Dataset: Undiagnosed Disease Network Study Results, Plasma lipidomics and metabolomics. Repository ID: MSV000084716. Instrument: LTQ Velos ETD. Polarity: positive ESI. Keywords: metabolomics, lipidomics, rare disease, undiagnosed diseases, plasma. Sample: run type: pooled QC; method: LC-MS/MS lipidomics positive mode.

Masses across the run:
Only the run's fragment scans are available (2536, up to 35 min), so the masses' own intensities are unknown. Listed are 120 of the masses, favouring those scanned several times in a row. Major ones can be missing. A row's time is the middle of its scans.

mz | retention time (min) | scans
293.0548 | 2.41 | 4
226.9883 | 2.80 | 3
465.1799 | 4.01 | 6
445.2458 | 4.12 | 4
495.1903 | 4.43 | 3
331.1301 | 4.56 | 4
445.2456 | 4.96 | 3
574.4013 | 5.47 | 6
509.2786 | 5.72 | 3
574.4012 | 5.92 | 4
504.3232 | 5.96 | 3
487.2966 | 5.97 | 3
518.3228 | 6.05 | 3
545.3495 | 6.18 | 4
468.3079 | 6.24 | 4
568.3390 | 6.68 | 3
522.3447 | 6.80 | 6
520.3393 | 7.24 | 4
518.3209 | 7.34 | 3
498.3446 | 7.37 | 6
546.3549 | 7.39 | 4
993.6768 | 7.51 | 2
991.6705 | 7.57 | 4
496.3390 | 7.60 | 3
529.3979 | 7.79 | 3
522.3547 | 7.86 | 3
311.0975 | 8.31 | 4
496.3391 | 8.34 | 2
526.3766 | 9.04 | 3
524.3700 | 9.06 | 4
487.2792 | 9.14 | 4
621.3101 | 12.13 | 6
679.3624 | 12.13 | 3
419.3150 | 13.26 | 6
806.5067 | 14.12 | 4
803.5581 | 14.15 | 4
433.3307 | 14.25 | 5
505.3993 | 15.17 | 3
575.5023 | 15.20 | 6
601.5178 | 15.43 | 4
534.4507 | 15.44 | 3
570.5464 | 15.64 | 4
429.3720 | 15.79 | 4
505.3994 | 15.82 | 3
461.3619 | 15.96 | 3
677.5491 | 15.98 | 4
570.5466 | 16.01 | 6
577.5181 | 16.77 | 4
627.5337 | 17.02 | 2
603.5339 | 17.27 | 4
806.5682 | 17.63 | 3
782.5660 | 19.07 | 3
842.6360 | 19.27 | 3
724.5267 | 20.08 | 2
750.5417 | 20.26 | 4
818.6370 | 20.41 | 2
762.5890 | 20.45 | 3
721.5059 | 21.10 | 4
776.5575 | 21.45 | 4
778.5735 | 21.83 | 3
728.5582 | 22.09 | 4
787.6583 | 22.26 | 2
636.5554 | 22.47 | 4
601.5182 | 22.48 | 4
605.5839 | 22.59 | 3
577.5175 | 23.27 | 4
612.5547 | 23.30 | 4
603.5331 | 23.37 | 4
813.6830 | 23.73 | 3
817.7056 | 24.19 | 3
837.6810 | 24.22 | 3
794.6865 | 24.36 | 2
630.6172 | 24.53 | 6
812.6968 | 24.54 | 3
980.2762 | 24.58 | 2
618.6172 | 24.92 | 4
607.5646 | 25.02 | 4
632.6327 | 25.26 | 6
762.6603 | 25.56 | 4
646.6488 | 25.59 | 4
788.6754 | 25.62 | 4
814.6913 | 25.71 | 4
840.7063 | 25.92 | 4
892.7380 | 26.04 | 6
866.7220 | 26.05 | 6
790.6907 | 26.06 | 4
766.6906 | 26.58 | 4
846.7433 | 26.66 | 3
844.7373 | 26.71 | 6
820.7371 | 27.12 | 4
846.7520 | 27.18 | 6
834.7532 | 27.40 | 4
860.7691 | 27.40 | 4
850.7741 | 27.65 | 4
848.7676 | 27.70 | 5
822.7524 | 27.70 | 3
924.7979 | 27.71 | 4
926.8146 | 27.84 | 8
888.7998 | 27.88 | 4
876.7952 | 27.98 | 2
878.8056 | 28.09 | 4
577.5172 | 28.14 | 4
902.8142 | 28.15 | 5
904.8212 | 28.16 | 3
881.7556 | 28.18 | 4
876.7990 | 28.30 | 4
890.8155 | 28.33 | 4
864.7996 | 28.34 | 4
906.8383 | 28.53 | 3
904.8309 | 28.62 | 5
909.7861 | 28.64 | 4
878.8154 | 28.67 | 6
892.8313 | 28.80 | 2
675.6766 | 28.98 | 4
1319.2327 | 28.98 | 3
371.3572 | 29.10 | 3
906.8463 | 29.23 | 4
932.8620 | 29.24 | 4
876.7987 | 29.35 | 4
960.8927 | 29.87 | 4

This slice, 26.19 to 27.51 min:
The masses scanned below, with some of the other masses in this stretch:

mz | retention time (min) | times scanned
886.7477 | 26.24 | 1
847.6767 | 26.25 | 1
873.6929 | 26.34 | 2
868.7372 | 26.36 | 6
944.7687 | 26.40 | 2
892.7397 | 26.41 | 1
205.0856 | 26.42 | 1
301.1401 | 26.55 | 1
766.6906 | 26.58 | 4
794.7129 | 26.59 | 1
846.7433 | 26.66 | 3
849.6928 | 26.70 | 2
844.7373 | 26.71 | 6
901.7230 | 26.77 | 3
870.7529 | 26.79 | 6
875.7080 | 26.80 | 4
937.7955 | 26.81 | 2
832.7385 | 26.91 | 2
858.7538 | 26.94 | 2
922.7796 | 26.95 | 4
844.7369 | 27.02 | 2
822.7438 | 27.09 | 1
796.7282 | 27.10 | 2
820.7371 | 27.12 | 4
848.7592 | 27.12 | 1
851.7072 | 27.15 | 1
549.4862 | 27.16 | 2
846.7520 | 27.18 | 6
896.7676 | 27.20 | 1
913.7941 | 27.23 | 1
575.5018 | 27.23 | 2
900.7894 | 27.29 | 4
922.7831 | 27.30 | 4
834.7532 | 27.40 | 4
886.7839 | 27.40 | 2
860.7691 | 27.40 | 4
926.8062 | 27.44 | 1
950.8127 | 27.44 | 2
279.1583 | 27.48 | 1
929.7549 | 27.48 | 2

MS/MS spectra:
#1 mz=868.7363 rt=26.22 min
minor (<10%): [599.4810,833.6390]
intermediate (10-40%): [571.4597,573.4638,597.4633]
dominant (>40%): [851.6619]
Ion formula probably C55H98NO6+. A better scan would help confirm this. Some main peaks are unassigned, so the spectrum may be mixed.

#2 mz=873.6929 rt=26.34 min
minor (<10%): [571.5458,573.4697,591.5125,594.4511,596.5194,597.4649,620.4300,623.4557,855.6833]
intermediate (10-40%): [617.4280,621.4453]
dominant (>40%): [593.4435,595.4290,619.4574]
Ion formula C55H94NaO6+; adduct and structure open. A better scan would help confirm this.

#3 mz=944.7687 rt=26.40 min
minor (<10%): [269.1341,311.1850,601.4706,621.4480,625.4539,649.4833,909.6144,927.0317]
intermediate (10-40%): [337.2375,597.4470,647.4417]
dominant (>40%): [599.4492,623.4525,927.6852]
Ion formula C61H102NO6+; adduct and structure open. A better scan would help confirm this.

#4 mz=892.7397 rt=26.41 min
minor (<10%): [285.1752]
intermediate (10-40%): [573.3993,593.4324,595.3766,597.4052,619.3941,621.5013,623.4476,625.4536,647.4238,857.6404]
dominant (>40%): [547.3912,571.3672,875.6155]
Ion formula probably C57H98NO6+. A better scan would help confirm this. Some main peaks are unassigned, so the spectrum may be mixed.

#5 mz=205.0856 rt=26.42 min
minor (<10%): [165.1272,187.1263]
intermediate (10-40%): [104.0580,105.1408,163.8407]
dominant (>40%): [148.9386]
Ion formula probably C12H13O3+. A better scan would help confirm this. Some main peaks are unassigned, so the spectrum may be mixed.

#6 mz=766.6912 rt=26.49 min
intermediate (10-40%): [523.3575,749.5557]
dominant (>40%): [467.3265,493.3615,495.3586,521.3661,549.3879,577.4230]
Ion formula C47H92NO6+; adduct and structure open. A better scan would help confirm this. Some main peaks are unassigned, so the spectrum may be mixed.

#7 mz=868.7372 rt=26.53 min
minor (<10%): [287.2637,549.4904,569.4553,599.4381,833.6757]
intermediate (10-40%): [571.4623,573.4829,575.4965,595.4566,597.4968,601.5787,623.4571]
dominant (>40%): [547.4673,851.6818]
Ion formula C55H98NO6+; adduct and structure open. A better scan would help confirm this.

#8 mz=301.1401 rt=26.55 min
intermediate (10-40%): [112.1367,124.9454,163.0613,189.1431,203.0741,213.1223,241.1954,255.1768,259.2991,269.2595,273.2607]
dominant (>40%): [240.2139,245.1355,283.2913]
Ion formula probably C16H22NaO4+. A better scan would help confirm this. Some main peaks are unassigned, so the spectrum may be mixed.

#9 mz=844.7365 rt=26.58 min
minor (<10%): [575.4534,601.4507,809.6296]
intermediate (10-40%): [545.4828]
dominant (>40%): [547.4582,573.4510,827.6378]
Ion formula probably C53H98NO6+. A better scan would help confirm this.
Assigned peaks: 573.4510: C36H61O5+; 547.4582: C34H61NO4+•

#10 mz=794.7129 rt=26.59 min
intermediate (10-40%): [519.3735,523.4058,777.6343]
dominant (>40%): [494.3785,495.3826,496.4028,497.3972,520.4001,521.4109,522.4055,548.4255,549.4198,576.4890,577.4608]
Ion formula probably C49H94NO6+. What was isolated is the M+2 isotope of that ion.

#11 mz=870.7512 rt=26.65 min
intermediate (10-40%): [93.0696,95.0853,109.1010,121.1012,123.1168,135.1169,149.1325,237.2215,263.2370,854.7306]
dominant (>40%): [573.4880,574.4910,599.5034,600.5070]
Lipid: TG 52:5 (C55H96O6, [M+NH4]+).
Assigned peaks: 599.5034: C39H67O4+; 573.4880: C37H65O4+; 263.2370: C18H31O+; 237.2215: C16H29O+; 149.1325: C11H17+; 135.1169: C10H15+; 123.1168: C9H15+; 121.1012: C9H13+; 109.1010: C8H13+; 95.0853: C7H11+; 93.0696: C7H9+

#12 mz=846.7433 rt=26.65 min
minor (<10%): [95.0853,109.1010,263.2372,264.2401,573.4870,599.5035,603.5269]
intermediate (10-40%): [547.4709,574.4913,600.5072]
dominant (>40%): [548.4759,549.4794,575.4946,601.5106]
Ion formula C53H98NO6+; adduct and structure open. What was isolated is the M+2 isotope of that ion.

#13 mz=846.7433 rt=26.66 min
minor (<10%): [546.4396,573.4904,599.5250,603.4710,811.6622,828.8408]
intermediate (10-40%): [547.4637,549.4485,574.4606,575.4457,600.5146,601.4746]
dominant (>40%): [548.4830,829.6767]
Ion formula probably C53H98NO6+. What was isolated is the M+2 isotope of that ion.

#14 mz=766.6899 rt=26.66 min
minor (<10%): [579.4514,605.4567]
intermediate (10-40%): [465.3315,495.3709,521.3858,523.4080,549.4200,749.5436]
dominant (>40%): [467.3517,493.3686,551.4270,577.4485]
Ion formula probably C47H92NO6+. A better scan would help confirm this. Some main peaks are unassigned, so the spectrum may be mixed.

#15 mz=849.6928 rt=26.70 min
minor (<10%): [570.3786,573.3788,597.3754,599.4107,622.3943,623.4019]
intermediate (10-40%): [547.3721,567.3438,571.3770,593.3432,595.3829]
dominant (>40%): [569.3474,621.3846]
Ion formula C53H94NaO6+; adduct and structure open. A better scan would help confirm this. Some main peaks are unassigned, so the spectrum may be mixed.

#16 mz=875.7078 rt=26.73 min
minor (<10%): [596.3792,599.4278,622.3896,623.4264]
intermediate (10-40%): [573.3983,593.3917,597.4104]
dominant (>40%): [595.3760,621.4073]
Appears at about the same time as scan 11, and the two masses fit one molecule, C55H96O6, as [M+NH4]+ there and [M+Na]+ here. That would make the ion C55H96NaO6+.

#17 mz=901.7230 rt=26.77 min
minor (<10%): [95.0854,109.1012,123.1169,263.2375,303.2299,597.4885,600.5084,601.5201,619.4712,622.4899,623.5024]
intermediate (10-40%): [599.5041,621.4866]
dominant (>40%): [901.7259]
Ion formula probably C57H98NaO6+.
Assigned peaks: 901.7259: precursor; 601.5201: C39H69O4+; 599.5041: C39H67O4+; 597.4885: C39H65O4+; 303.2299: C18H32NaO2+; 263.2375: C18H31O+; 109.1012: C8H13+; 95.0854: C7H11+

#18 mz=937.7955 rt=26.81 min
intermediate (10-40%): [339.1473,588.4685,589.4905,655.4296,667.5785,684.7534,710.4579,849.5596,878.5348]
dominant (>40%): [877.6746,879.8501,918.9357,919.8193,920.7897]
Ion formula probably C59H105N2O6+. This ion alone may not settle the call.

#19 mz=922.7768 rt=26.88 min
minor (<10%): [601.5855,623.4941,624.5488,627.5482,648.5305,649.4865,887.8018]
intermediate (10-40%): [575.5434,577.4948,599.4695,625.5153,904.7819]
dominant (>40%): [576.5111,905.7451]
Ion formula probably C59H102NO6+. What was isolated is the M+2 isotope of that ion.

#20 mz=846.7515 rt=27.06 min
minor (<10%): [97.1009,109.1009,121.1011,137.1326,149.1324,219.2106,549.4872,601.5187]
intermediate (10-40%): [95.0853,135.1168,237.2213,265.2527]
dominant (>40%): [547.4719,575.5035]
Lipid: TG 50:3 (C53H96O6, [M+NH4]+).
Assigned peaks: 601.5187: C39H69O4+; 575.5035: C37H67O4+; 549.4872: C35H65O4+; 547.4719: C35H63O4+; 265.2527: C18H33O+; 237.2213: C16H29O+; 219.2106: C16H27+; 149.1324: C11H17+; 137.1326: C10H17+; 135.1168: C10H15+; 121.1011: C9H13+; 109.1009: C8H13+; 97.1009: C7H13+; 95.0853: C7H11+

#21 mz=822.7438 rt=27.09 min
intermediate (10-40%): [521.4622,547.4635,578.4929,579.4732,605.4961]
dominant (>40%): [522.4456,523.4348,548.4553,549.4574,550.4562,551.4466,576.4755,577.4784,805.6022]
Ion formula C51H98NO6+; adduct and structure open. What was isolated is the M+2 isotope of that ion.

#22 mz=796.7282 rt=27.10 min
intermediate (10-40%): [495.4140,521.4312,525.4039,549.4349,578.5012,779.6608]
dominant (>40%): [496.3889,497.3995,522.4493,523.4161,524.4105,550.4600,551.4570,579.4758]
Ion formula probably C49H96NO6+. What was isolated is the M+2 isotope of that ion.

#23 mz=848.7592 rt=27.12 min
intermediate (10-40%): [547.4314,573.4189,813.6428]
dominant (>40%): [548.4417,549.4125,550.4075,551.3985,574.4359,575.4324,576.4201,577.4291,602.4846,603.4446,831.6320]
Ion formula probably C53H100NO6+. What was isolated is the M+2 isotope of that ion.

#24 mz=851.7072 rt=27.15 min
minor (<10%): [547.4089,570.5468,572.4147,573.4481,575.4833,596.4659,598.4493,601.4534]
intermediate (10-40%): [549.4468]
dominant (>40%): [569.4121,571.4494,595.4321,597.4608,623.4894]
Elutes with scan 20, and together they fit one molecule, C53H96O6, as [M+NH4]+ there and [M+Na]+ here. The ion is then C53H96NaO6+.

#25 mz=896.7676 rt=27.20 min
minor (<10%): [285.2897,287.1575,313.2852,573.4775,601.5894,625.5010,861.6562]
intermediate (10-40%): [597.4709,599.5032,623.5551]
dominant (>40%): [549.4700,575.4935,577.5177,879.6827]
Ion formula C57H102NO6+; adduct and structure open.

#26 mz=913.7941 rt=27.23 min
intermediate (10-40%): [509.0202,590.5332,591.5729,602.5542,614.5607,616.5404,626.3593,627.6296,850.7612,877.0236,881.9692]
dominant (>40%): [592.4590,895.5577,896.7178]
Ion formula probably C57H105N2O6+. This ion alone may not settle the call.

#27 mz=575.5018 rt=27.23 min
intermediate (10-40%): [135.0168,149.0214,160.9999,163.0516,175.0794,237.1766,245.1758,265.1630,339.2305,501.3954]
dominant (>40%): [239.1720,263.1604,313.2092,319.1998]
Ion formula C37H67O4+; adduct and structure open. A better scan would help confirm this. Some main peaks are unassigned, so the spectrum may be mixed.

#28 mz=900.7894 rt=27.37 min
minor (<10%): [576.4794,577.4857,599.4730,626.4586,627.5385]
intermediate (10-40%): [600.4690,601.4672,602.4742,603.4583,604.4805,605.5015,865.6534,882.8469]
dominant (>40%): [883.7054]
Ion formula probably C57H104NO6+. What was isolated is the M+2 isotope of that ion.

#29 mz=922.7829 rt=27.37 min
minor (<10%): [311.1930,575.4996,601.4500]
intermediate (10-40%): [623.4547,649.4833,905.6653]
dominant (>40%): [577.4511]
Ion formula probably C59H104NO6+.
Assigned peaks: 623.4547: C39H61NO5+•; 577.4511: C38H59NO3+•

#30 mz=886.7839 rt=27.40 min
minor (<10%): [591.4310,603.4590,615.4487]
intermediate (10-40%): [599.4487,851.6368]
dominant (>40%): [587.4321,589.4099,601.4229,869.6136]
Ion formula probably C56H104NO6+. A better scan would help confirm this. Some main peaks are unassigned, so the spectrum may be mixed.

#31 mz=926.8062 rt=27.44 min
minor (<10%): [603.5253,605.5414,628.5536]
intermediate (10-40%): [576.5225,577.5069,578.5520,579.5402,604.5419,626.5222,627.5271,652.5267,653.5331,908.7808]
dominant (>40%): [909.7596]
Ion formula C59H106NO6+; adduct and structure open. What was isolated is the M+2 isotope of that ion.

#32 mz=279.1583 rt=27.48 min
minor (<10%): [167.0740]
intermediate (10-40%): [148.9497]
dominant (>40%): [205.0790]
Ion formula C16H23O4+; adduct and structure open. A better scan would help confirm this. Some main peaks are unassigned, so the spectrum may be mixed.

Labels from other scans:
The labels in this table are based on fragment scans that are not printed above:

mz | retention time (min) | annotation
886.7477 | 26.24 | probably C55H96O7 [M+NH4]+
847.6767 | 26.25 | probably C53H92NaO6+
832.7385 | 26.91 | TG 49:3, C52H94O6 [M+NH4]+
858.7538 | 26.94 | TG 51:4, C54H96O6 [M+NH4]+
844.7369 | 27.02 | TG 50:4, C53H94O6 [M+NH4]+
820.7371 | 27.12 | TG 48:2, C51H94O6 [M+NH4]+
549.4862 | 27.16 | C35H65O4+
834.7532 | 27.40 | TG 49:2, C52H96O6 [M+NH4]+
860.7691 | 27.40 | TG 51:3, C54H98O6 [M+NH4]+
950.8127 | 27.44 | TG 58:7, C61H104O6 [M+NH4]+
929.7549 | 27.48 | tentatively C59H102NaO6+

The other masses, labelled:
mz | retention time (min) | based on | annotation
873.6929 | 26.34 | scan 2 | probably C55H94NaO6+
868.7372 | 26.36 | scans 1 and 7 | tentatively C55H98NO6+ (the spectrum may be mixed)
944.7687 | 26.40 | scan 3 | probably C61H102NO6+
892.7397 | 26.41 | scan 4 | tentatively C57H98NO6+ (the spectrum may be mixed)
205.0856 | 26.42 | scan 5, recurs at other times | tentatively C12H13O3+ (the spectrum may be mixed) (perhaps background, or a peak's tail)
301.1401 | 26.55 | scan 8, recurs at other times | tentatively C16H22NaO4+ (the spectrum may be mixed) (perhaps background, or a peak's tail)
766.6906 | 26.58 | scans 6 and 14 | probably C47H92NO6+ (the spectrum may be mixed)
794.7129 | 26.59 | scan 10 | perhaps an isotope peak of C49H94NO6+
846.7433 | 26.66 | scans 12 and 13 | perhaps an isotope peak of C53H98NO6+
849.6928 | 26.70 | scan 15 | probably C53H94NaO6+ (the spectrum may be mixed)
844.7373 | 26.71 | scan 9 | tentatively C53H98NO6+
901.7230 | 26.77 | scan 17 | tentatively C57H98NaO6+
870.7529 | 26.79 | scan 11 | TG 52:5, C55H96O6 [M+NH4]+
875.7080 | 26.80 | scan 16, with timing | probably [M+Na]+ of the molecule that gives 870.7529 (TG 52:5)
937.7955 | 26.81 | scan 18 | tentatively C59H105N2O6+
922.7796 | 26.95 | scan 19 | perhaps an isotope peak of C59H102NO6+
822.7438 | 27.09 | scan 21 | perhaps an isotope peak of C51H98NO6+
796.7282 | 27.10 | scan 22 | perhaps an isotope peak of C49H96NO6+
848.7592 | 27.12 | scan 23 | perhaps an isotope peak of C53H100NO6+
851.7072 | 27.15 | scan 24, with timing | probably [M+Na]+ of the molecule that gives 846.7520 (TG 50:3)
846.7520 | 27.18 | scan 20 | TG 50:3, C53H96O6 [M+NH4]+
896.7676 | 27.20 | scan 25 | probably C57H102NO6+
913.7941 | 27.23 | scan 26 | tentatively C57H105N2O6+
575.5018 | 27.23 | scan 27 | probably C37H67O4+ (the spectrum may be mixed)
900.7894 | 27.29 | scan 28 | perhaps an isotope peak of C57H104NO6+
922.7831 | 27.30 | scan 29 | tentatively C59H104NO6+
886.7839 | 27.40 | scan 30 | tentatively C56H104NO6+ (the spectrum may be mixed)
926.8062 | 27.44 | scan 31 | perhaps an isotope peak of C59H106NO6+
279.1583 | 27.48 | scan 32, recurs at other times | probably C16H23O4+ (the spectrum may be mixed) (perhaps background, or a peak's tail)

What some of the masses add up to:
- At 26.79 min, 2 masses probably come from one molecule, TG 52:5 (C55H96O6): 870.7529 [M+NH4]+ and 875.7080 [M+Na]+.
- At 27.18 min, 2 masses probably come from one molecule, TG 50:3 (C53H96O6): 846.7520 [M+NH4]+ and 851.7072 [M+Na]+.